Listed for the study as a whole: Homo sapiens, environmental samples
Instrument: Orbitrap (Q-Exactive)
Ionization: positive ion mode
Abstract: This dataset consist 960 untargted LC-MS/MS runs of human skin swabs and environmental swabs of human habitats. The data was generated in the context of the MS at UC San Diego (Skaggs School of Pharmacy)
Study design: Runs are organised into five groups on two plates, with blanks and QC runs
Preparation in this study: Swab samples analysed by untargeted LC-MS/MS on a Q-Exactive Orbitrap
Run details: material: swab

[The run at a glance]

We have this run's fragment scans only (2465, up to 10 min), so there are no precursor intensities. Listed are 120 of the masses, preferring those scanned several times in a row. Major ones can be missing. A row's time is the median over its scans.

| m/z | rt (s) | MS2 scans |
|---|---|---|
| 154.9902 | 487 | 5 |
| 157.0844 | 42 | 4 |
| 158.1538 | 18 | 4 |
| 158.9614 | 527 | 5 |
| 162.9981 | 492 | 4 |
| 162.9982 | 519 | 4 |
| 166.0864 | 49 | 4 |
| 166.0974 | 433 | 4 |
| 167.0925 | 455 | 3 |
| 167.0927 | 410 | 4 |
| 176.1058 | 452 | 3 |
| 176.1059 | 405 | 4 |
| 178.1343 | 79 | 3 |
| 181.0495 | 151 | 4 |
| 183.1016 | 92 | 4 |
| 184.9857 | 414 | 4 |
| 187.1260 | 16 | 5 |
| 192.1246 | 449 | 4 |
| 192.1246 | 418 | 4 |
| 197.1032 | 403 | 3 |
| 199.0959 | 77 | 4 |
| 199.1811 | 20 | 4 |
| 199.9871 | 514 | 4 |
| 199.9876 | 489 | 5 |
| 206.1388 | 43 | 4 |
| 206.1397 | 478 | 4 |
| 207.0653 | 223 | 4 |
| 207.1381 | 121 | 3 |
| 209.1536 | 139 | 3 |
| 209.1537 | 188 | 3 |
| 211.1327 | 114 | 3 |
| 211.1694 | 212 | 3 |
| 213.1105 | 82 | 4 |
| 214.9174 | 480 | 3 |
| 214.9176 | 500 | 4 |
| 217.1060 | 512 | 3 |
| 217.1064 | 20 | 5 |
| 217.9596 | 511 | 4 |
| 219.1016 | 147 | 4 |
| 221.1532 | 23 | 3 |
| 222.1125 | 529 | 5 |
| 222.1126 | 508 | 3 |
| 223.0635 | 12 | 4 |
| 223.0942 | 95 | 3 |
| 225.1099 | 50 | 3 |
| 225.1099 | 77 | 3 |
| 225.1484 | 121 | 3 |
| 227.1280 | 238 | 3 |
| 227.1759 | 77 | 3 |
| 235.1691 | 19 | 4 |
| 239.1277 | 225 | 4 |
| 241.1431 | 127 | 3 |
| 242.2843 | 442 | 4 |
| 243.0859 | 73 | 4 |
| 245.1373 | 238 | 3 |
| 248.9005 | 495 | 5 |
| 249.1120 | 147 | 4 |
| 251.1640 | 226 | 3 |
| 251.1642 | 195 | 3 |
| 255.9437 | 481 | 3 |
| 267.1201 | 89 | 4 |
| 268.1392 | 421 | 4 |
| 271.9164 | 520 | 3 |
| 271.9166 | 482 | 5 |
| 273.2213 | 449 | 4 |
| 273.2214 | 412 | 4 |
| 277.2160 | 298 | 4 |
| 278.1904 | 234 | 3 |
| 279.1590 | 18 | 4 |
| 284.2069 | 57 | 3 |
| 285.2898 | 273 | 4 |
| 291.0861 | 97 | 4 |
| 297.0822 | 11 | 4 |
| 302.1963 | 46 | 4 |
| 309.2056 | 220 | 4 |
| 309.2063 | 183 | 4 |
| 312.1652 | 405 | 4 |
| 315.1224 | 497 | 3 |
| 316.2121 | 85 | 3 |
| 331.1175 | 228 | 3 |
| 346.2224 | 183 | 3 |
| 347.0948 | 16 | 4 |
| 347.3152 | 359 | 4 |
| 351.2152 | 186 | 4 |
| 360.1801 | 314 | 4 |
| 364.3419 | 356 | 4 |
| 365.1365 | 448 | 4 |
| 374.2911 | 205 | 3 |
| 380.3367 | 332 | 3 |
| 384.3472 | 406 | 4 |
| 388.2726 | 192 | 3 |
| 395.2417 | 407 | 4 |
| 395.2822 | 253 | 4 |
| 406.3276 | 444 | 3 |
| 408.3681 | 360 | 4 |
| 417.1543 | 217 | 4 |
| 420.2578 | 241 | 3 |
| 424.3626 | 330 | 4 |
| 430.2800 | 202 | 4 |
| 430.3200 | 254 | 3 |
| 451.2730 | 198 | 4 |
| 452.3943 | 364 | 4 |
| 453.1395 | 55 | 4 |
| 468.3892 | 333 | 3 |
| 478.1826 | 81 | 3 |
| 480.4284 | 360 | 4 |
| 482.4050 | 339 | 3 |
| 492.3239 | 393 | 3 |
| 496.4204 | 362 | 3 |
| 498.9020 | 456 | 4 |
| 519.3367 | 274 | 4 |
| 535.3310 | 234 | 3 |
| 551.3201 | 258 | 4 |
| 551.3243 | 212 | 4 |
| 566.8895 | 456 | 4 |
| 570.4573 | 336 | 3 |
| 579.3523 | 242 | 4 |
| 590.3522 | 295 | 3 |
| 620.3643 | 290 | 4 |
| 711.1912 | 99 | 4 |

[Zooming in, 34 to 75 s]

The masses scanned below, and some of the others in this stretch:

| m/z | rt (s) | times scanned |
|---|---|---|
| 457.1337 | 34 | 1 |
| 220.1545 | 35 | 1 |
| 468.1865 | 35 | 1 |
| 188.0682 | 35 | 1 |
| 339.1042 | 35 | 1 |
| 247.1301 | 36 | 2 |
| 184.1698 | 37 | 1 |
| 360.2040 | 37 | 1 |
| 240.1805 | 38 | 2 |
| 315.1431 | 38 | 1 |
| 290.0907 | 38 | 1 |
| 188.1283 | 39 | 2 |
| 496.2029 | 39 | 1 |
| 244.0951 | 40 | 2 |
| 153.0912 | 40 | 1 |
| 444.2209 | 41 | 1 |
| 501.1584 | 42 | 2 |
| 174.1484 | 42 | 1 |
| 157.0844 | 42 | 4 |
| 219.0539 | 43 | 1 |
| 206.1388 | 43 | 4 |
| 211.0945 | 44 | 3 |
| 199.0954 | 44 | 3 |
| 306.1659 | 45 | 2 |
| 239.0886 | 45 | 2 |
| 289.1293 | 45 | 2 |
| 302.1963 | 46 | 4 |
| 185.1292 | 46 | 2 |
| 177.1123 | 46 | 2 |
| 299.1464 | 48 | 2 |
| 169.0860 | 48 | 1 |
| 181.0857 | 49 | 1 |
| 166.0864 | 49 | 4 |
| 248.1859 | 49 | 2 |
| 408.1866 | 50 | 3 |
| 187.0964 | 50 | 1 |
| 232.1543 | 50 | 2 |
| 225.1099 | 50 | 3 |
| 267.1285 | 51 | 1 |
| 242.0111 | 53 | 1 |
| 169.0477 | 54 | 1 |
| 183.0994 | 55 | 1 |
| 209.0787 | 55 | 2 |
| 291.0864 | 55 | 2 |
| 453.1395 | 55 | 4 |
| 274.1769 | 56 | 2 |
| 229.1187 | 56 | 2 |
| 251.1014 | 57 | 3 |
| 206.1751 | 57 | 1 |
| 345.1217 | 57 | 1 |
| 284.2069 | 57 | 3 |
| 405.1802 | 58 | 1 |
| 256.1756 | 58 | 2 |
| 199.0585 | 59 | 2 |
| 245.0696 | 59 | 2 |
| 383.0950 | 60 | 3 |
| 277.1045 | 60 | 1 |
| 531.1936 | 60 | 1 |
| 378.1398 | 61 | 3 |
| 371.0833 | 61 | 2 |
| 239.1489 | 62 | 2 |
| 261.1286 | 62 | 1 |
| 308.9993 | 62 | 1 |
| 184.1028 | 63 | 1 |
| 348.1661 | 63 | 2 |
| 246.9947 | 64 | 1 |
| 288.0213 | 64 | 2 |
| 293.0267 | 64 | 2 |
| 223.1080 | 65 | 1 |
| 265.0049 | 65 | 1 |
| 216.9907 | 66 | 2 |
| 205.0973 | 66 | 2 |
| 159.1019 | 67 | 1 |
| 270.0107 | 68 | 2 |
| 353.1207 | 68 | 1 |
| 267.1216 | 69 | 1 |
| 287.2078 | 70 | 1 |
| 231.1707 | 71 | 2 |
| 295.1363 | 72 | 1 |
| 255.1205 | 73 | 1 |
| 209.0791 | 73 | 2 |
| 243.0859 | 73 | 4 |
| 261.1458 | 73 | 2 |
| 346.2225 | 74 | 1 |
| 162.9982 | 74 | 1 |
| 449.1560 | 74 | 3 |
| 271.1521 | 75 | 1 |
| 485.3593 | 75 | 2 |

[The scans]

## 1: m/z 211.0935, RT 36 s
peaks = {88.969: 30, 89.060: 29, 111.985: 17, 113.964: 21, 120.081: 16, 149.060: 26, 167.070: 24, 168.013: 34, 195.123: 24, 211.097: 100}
Fragments with one fitting formula: 89.060 C4H9O2+. Commonly read as 89.060 (polyethylene glycol unit), though other structures fit. No confident formula. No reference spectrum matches.

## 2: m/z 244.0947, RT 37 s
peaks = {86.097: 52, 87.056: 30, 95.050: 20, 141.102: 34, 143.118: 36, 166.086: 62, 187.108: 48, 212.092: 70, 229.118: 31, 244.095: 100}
Ion formula probably C9H19KNO4+. Another ion of the same compound would help confirm this. Much of the strong signal is not assigned to this ion.

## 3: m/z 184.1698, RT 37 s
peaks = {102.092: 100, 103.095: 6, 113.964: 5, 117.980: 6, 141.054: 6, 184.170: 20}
C11H22NO+; most likely C11H21NO as [M+H]+. No structure assigned. Estimated probability 0.75.
Fragment ions: 102.092: C5H12NO+ (C6H10 lost); 184.170: C11H22NO+ (precursor)

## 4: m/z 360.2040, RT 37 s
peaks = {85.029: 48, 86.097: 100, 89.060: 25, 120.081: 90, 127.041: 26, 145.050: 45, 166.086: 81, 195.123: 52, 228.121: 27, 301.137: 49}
Fragments with one fitting formula: 145.050 C6H9O4+, 120.081 C8H10N+, 89.060 C4H9O2+, 86.097 C5H12N+, 85.029 C4H5O2+. Commonly read as 120.081 (phenylalanine immonium), 89.060 (polyethylene glycol unit), 86.097 (leucine or isoleucine immonium), though other structures fit. No confident formula. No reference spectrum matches.

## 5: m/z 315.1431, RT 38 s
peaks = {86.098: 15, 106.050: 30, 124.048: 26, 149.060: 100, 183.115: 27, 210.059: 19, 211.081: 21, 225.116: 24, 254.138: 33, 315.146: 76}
Fragments with one fitting formula: 106.050 C3H8NO3+. No confident formula. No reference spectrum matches.

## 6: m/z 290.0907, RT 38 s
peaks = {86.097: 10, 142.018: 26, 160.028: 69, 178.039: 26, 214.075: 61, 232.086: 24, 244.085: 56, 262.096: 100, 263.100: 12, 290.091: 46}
Likely metal adduct ion. Estimated probability 0.57.

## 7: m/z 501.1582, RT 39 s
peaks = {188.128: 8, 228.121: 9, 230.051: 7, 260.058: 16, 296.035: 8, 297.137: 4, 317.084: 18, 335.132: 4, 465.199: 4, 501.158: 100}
Ion formula probably C20H30NaO13+. This scan alone may not settle the call.

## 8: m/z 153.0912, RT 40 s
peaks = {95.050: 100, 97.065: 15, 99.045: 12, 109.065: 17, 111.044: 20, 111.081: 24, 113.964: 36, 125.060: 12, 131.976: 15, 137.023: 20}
C9H13O2+; most likely C9H12O2 as [M+H]+. No structure assigned. Estimated probability 0.70.
Fragment ions: 95.050: C6H7O+ (C3H6O lost); 97.065: C6H9O+ (C3H4O lost); 99.045: C5H7O2+ (C4H6 lost); 109.065: C7H9O+ (C2H4O lost); 111.044: C6H7O2+ (C3H6 lost); 111.081: C7H11O+ (C2H2O lost); 125.060: C7H9O2+ (C2H4 lost)

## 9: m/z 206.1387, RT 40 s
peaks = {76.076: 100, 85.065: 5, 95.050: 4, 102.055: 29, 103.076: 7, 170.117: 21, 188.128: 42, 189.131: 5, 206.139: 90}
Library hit: Dexpanthenol; C9H19NO4; [M+H]+; CC(C)(CO)C(O)C(=O)NCCCO.
Fragment ions: 76.076: C3H10NO+; 85.065: C5H9O+; 95.050: C6H7O+; 102.055: C4H8NO2+; 103.076: C5H11O2+; 170.117: C9H16NO2+ (2 H2O lost); 188.128: C9H18NO3+ (H2O lost); 206.139: C9H20NO4+ (precursor)

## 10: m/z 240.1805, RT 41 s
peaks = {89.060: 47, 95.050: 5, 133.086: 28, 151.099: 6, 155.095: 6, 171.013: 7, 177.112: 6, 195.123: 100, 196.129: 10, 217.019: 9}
Likely 3,6,9,12-Tetraoxatetradecan-1-ol, CCOCCOCCOCCOCCO (C10H22O5, [M+NH4]+). Estimated probability 0.71.
Fragment ions: 89.060: C4H9O2+; 95.050: C6H7O+; 177.112: C8H17O4+; 195.123: C8H19O5+ (C2H7N lost)
Candidates for C10H22O5 [M+NH4]+, with the chance of each: 3,6,9,12-Tetraoxatetradecan-1-ol, CCOCCOCCOCCOCCO 0.71; other 0.29

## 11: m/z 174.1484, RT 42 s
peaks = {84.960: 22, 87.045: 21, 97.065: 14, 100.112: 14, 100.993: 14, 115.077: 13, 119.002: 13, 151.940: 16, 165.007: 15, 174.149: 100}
Ion formula C9H20NO2+; adduct and structure open. This scan alone may not settle the call.

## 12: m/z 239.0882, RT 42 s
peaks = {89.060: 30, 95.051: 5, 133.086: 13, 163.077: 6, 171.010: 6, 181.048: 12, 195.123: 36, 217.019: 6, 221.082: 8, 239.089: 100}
Fragments with one fitting formula: 133.086 C6H13O3+, 89.060 C4H9O2+. Commonly read as 133.086 (polyethylene glycol unit), 89.060 (polyethylene glycol unit), though other structures fit. No confident formula. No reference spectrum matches.

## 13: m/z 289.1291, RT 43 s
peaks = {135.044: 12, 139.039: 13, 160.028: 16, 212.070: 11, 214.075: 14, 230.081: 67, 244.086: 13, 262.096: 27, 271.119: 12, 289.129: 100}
C14H17N4O3+; most likely C14H16N4O3 as [M+H]+. No structure assigned. This scan alone may not settle the call. Estimated probability 0.71.
Fragment ions: 135.044: C8H7O2+; 139.039: C7H7O3+; 212.070: C13H10NO2+ (CH7N3O lost); 214.075: C12H10N2O2+•; 230.081: C13H12NO3+ (CH5N3 lost); 271.119: C14H15N4O2+ (H2O lost); 289.129: C14H17N4O3+ (precursor)

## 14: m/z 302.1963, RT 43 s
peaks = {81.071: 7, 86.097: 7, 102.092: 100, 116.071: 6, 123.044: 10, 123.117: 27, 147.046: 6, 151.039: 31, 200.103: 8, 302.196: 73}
Likely CC1(C)CC(OC(=O)CCC(=O)O)CC(C)(C)N1CCO (C15H27NO5, [M+H]+). Estimated probability 0.71.
Fragment ions: 81.071: C6H9+; 86.097: C5H12N+; 102.092: C5H12NO+; 116.071: C5H10NO2+; 123.044: C7H7O2+; 123.117: C9H15+; 151.039: C8H7O3+; 302.196: C15H28NO5+ (precursor)
Candidates for C15H27NO5 [M+H]+, with the chance of each: CC1(C)CC(OC(=O)CCC(=O)O)CC(C)(C)N1CCO 0.71; other 0.29

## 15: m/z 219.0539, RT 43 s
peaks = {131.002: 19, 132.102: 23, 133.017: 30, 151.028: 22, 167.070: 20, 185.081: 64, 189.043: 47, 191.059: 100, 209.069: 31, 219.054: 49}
Reads as iron adduct ion (FeC5H15N4O2+). This scan alone may not settle the call. Estimated probability 0.87.

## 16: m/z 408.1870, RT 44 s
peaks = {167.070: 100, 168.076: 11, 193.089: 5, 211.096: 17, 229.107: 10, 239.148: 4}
[M+NH4]+ of C17H26O10; a weak lead is COc1cc(CC(O)CO)cc(OC)c1OC1OC(CO)C(O)C(O)C1O or something close to it. Estimated probability 0.53.
Fragment ions: 167.070: C9H11O3+; 211.096: C11H15O4+; 229.107: C11H17O5+; 239.148: C10H23O6+

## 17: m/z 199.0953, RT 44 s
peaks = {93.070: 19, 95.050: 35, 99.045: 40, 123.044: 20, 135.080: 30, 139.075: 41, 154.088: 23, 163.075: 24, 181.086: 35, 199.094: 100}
Losses from the precursor: H2O to 181.086, 2 H2O to 163.075, C2H4O2 to 139.075. Fragments with one fitting formula: 123.044 C7H7O2+, 99.045 C5H7O2+, 95.050 C6H7O+, 93.070 C7H9+. No confident formula. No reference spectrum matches.

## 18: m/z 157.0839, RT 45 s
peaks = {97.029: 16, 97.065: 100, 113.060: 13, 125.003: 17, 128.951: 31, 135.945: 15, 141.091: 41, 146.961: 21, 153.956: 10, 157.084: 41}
Ion formula probably C6H14NaO3+. The call may need more than this one scan.

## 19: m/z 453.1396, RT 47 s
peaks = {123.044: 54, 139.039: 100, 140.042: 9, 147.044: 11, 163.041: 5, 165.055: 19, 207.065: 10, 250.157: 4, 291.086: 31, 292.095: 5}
[M+H]+ of C21H24O11; a weak lead is Catechin 7-O-glucopyranoside, OCC1OC(Oc2cc(O)c3c(c2)OC(c2ccc(O)c(O)c2)C(O)C3)C(O)C(O)C1O or something close to it. Estimated probability 0.50.
Fragment ions: 123.044: C7H7O2+; 139.039: C7H7O3+; 147.044: C9H7O2+; 165.055: C9H9O3+; 207.065: C11H11O4+; 291.086: C15H15O6+

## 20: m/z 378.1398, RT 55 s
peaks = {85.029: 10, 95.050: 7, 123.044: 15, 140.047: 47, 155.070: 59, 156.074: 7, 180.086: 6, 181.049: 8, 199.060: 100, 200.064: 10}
[M+NH4]+ of C15H20O10: Glucosyringic acid, COc1cc(C(=O)O)cc(OC)c1OC1OC(CO)C(O)C(O)C1O, or an isomer much like it. Estimated probability 0.94.
Fragment ions: 85.029: C4H5O2+; 95.050: C6H7O+; 123.044: C7H7O2+; 140.047: C7H8O3+•; 155.070: C8H11O3+; 180.086: C6H14NO5+; 181.049: C9H9O4+; 199.060: C9H11O5+
Candidates for C15H20O10 [M+NH4]+, with the chance of each: Glucosyringic acid, COc1cc(C(=O)O)cc(OC)c1OC1OC(CO)C(O)C(O)C1O 0.40; Benzoic acid + 1O, 2MeO, O-Hex, COc1cc(C(=O)OC2OC(CO)C(O)C(O)C2O)cc(OC)c1O 0.12; other 0.48

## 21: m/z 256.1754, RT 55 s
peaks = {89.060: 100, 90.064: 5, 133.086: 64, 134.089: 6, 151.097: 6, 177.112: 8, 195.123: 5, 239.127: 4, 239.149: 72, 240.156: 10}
Likely pentaethylene glycol, OCCOCCOCCOCCOCCO (C10H22O6, [M+NH4]+). Estimated probability 0.89.
Fragment ions: 89.060: C4H9O2+; 133.086: C6H13O3+; 151.097: C6H15O4+; 177.112: C8H17O4+; 195.123: C8H19O5+ (C2H7NO lost); 239.149: C10H23O6+ (NH3 lost)
Candidates for C10H22O6 [M+NH4]+, with the chance of each: pentaethylene glycol, OCCOCCOCCOCCOCCO 0.89; other 0.11

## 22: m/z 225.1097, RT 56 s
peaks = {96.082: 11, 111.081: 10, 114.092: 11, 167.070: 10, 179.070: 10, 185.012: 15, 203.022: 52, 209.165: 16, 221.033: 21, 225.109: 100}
C10H18NaO4+; most likely C10H18O4 as [M+Na]+. No structure assigned.

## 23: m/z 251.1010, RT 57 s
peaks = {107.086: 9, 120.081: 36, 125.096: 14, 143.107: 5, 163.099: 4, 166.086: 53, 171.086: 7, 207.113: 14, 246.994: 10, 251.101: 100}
Ion formula probably C10H16N2NaO4+. This scan alone may not settle the call. Estimated probability 0.61.
Fragment ions: 107.086: C8H11+; 120.081: C8H10N+; 143.107: C8H15O2+; 166.086: C9H12NO2+ (CH4NNaO2 lost); 251.101: C10H16N2NaO4+ (precursor)
Candidates for C10H16N2O4 [M+Na]+, with the chance of each: 3-(3,6-dioxo-5-propan-2-ylpiperazin-2-yl)propanoic acid, CC(C)C1NC(=O)C(CCC(=O)O)NC1=O 0.20; other 0.80

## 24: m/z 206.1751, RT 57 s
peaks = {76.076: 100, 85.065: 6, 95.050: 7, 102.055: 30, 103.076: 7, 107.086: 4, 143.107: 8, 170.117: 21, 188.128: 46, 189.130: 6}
Ion formula probably C10H24NO3+. Estimated probability 0.77.
Fragment ions: 76.076: C3H10NO+; 85.065: C5H9O+; 95.050: C6H7O+; 102.055: C4H8NO2+; 103.076: C5H11O2+; 107.086: C8H11+; 143.107: C8H15O2+

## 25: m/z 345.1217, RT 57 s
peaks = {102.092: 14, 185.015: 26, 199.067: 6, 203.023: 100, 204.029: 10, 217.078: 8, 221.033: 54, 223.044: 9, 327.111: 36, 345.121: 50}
Losses from the precursor: H2O to 327.111. Fragments with one fitting formula: 102.092 C5H12NO+. Candidate ion formulas, none certain: C14H22N2O6P+ 0.29. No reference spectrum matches.

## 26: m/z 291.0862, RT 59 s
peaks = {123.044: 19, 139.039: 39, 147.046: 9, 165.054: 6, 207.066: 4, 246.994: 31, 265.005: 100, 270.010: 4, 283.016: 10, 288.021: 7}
Likely epicatechin, Oc1cc(O)c2c(c1)OC(c1ccc(O)c(O)c1)C(O)C2 (C15H14O6, [M+H]+). Much of the strong signal is not assigned to this ion.

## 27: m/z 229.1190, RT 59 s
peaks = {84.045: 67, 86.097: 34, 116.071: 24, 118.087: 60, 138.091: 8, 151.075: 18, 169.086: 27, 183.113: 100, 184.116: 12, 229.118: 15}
[M+H]+ of C10H16N2O4. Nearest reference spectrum Pyroglutamylvaline, CC(C)C(NC(=O)C1CCC(=O)N1)C(=O)O; the fit is partial, so an isomer is as likely.
Fragment ions: 84.045: C4H6NO+; 86.097: C5H12N+; 116.071: C5H10NO2+; 118.087: C5H12NO2+; 138.091: C8H12NO+ (C2H5NO3 lost); 183.113: C9H15N2O2+ (CH2O2 lost); 229.118: C10H17N2O4+ (precursor)

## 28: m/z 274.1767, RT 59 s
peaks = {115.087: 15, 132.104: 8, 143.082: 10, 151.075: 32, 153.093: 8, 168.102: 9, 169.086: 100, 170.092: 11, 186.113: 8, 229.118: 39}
C12H24N3O4+; most likely C12H23N3O4 as [M+H]+. No structure assigned. This scan alone may not settle the call. Estimated probability 0.88.
Fragment ions: 115.087: C5H11N2O+; 143.082: C6H11N2O2+; 151.075: C9H11O2+; 168.102: C9H14NO2+; 169.086: C9H13O3+; 186.113: C9H16NO3+ (C3H8N2O lost); 229.118: C10H17N2O4+ (C2H7N lost)

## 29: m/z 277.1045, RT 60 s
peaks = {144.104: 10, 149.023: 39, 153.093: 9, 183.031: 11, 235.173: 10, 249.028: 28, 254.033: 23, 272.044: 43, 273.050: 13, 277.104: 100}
Appears at about the same time as scan 21, and the two masses fit one molecule, C10H22O6, as [M+NH4]+ there and [M+K]+ here. From this scan alone: Ion formula probably C13H18NaO5+. This scan alone may not settle the call.

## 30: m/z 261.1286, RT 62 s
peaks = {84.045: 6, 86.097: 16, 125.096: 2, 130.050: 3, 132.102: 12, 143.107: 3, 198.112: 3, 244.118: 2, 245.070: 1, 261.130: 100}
Fragments with one fitting formula: 143.107 C8H15O2+, 132.102 C6H14NO2+, 130.050 C5H8NO3+, 86.097 C5H12N+, 84.045 C4H6NO+. Commonly read as 86.097 (leucine or isoleucine immonium), 84.045 (glutamate or glutamine fragment), though other structures fit. No confident formula. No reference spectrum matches.

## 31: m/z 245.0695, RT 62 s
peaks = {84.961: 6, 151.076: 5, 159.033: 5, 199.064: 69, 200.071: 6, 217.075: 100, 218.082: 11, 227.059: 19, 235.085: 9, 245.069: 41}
Likely metal adduct ion. Estimated probability 0.85.

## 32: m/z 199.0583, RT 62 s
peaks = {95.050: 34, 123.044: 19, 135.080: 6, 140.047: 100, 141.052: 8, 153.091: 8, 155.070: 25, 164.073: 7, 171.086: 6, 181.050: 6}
Fragments with one fitting formula: 155.070 C8H11O3+, 123.044 C7H7O2+. Candidate ion formulas, none certain: C7H12NaO5+ 0.10. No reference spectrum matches.

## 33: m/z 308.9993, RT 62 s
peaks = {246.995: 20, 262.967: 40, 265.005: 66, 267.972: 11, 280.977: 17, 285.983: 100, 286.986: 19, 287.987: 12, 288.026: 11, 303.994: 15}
Reads as iron adduct ion (FeC11H13N2O3S+). Estimated probability 0.74.

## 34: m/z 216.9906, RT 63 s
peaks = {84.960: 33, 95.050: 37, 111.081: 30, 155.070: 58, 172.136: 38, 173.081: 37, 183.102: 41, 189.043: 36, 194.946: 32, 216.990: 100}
No confident formula. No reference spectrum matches.

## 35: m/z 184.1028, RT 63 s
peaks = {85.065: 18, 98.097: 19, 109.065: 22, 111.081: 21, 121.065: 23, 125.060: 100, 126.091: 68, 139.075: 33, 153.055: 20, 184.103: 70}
No confident formula. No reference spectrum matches.

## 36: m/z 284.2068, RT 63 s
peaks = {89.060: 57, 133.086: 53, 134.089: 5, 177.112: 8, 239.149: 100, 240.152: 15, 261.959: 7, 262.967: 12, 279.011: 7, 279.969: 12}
C12H30NO6+; most likely C12H26O6 as [M+NH4]+. No structure assigned. This scan alone may not settle the call. Estimated probability 0.71.
Fragment ions: 89.060: C4H9O2+; 133.086: C6H13O3+; 239.149: C10H23O6+ (C2H7N lost)

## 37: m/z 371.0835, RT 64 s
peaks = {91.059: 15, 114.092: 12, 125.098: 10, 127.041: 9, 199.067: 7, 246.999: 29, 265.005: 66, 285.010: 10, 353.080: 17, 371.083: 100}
Fragments with one fitting formula: 114.092 C6H12NO+. Candidate ion formulas, none certain: C13H15N4O9+ 0.22. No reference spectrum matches.

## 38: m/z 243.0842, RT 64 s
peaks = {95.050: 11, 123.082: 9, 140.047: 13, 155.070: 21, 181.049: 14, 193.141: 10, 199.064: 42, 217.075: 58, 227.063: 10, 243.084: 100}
Ion formula C9H16NaO6+; adduct and structure open. Another ion of the same compound would help confirm this.

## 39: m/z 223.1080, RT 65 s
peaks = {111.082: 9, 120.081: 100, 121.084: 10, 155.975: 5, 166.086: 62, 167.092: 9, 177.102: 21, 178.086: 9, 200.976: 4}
C11H15N2O3+; most likely C11H14N2O3 as [M+H]+. No structure assigned. This scan alone may not settle the call. Estimated probability 0.75.
Fragment ions: 120.081: C8H10N+; 166.086: C9H12NO2+ (C2H3NO lost); 177.102: C10H13N2O+ (CH2O2 lost); 178.086: C10H12NO2+ (CH3NO lost)

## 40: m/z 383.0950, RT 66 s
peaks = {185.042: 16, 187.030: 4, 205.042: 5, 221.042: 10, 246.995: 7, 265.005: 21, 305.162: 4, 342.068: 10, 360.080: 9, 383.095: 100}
Elutes with scan 20, and the two masses fit one molecule, C15H20O10, as [M+NH4]+ there and [M+Na]+ here. So this ion is probably C15H20NaO10+.

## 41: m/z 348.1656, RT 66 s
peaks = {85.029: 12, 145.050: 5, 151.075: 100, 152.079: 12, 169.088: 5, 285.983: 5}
[M+NH4]+ of C15H22O8; a weak lead is COc1cc(CCO)ccc1OC1OC(CO)C(O)C(O)C1O or something close to it. This scan alone may not settle the call. Estimated probability 0.54.
Fragment ions: 85.029: C4H5O2+; 145.050: C6H9O4+; 151.075: C9H11O2+

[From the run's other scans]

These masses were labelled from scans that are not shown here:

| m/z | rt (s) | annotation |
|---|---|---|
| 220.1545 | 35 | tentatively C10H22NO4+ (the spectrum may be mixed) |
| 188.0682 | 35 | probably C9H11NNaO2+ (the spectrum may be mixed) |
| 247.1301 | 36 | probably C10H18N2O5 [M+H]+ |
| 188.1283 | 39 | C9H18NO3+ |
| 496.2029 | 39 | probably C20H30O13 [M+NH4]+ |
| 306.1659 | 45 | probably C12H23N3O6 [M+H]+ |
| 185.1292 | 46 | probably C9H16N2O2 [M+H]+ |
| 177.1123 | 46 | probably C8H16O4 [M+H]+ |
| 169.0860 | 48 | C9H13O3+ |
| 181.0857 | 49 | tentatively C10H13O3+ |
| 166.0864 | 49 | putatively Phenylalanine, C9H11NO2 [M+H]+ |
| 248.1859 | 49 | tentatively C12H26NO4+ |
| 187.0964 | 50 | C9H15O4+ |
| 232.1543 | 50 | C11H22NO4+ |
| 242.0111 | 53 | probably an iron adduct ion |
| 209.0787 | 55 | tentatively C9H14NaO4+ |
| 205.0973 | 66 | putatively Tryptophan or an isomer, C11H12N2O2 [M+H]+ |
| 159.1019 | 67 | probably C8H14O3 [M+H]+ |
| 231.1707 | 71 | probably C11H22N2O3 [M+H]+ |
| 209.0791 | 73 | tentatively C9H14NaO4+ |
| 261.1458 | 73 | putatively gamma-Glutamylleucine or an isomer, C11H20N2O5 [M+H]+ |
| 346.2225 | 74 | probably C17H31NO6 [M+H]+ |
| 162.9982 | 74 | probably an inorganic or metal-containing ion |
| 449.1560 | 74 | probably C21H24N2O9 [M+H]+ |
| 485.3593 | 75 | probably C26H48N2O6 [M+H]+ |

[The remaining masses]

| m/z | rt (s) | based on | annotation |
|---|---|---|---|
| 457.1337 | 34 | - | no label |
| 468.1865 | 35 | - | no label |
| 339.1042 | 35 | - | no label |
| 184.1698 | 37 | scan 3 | probably C11H21NO [M+H]+ |
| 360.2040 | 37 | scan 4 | no label |
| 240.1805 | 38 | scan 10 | likely 3,6,9,12-Tetraoxatetradecan-1-ol, C10H22O5 [M+NH4]+, usually a lab contaminant |
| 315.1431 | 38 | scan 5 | no label |
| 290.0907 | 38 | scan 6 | probably a metal adduct ion |
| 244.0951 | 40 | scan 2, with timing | probably [M+K]+ of the molecule that gives 206.1388 (putatively Dexpanthenol) |
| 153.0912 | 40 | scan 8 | probably C9H12O2 [M+H]+ |
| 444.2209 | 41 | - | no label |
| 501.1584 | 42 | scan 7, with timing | probably [M+Na]+ of the molecule that gives 496.2029 (C20H30O13) |
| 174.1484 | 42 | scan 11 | probably C9H20NO2+ |
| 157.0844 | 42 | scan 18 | tentatively C6H14NaO3+ |
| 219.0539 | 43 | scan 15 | probably an iron adduct ion |
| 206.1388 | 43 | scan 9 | putatively Dexpanthenol, C9H19NO4 [M+H]+ |
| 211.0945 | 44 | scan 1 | no label |
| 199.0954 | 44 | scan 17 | no label |
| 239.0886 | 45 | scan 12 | no label |
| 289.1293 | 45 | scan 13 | probably C14H16N4O3 [M+H]+ |
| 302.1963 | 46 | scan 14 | likely CC1(C)CC(OC(=O)CCC(=O)O)CC(C)(C)N1CCO, C15H27NO5 [M+H]+, usually a lab contaminant |
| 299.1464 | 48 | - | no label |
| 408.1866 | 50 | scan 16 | tentatively COc1cc(CC(O)CO)cc(OC)c1OC1OC(CO)C(O)C(O)C1O or an isomer, C17H26O10 [M+NH4]+ |
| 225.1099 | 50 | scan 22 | probably C10H18O4 [M+Na]+ |
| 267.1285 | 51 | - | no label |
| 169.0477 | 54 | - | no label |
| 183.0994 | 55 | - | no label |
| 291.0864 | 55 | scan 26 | likely epicatechin, C15H14O6 [M+H]+ (the spectrum may be mixed) |
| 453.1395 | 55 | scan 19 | tentatively Catechin 7-O-glucopyranoside or an isomer, C21H24O11 [M+H]+ |
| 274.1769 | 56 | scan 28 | probably C12H23N3O4 [M+H]+ |
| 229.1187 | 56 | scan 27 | tentatively Pyroglutamylvaline or an isomer, C10H16N2O4 [M+H]+ |
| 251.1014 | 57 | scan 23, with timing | probably [M+Na]+ of the molecule that gives 229.1187 (tentatively Pyroglutamylvaline or an isomer) |
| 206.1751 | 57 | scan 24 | tentatively C10H24NO3+ |
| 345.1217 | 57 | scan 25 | no label |
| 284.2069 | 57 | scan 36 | probably C12H26O6 [M+NH4]+ |
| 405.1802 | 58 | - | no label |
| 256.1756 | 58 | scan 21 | likely pentaethylene glycol, C10H22O6 [M+NH4]+, usually a lab contaminant |
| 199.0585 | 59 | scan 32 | no label |
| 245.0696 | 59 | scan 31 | probably a metal adduct ion |
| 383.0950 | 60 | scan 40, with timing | probably [M+Na]+ of the molecule that gives 378.1398 (Glucosyringic acid or an isomer) |
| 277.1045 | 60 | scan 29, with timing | tentatively C13H18NaO5+, though it may just be [M+K]+ of the molecule that gives 256.1756 (likely pentaethylene glycol), usually a lab contaminant |
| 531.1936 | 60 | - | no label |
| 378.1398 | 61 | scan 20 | Glucosyringic acid or an isomer, C15H20O10 [M+NH4]+ |
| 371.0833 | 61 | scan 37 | no label |
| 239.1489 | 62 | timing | probably [M+H]+ of the molecule that gives 256.1756 (likely pentaethylene glycol), usually a lab contaminant |
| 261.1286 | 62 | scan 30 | no label |
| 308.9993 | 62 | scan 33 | probably an iron adduct ion |
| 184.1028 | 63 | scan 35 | no label |
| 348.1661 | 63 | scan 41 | tentatively COc1cc(CCO)ccc1OC1OC(CO)C(O)C(O)C1O or an isomer, C15H22O8 [M+NH4]+ |
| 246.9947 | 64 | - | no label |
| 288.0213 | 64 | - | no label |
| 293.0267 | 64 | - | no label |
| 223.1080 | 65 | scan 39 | probably C11H14N2O3 [M+H]+ |
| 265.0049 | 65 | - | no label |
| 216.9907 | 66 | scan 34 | no label |
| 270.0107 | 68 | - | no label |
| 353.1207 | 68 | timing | probably [M+Na]+ of the molecule that gives 348.1661 (tentatively COc1cc(CCO)ccc1OC1OC(CO)C(O)C(O)C1O or an isomer) |
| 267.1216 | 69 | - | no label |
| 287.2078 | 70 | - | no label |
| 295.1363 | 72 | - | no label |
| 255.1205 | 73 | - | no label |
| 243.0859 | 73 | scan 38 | probably C9H16NaO6+ |
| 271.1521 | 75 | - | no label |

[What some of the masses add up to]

- At 39 s, 2 masses probably come from one molecule, C20H30O13: 496.2029 [M+NH4]+ and 501.1584 [M+Na]+.
- At 43 s, 2 masses probably come from one molecule, putatively Dexpanthenol (C9H19NO4): 206.1388 [M+H]+ and 244.0951 [M+K]+.
- At 56 s, 2 masses probably come from one molecule, tentatively Pyroglutamylvaline or an isomer (C10H16N2O4): 229.1187 [M+H]+ and 251.1014 [M+Na]+.
- At 58 s, 2 masses probably come from one molecule, likely pentaethylene glycol (C10H22O6), usually a lab contaminant: 256.1756 [M+NH4]+ and 239.1489 [M+H]+.
- At 61 s, 2 masses probably come from one molecule, Glucosyringic acid or an isomer (C15H20O10): 378.1398 [M+NH4]+ and 383.0950 [M+Na]+.
- At 63 s, 2 masses probably come from one molecule, tentatively COc1cc(CCO)ccc1OC1OC(CO)C(O)C(O)C1O or an isomer (C15H22O8): 348.1661 [M+NH4]+ and 353.1207 [M+Na]+.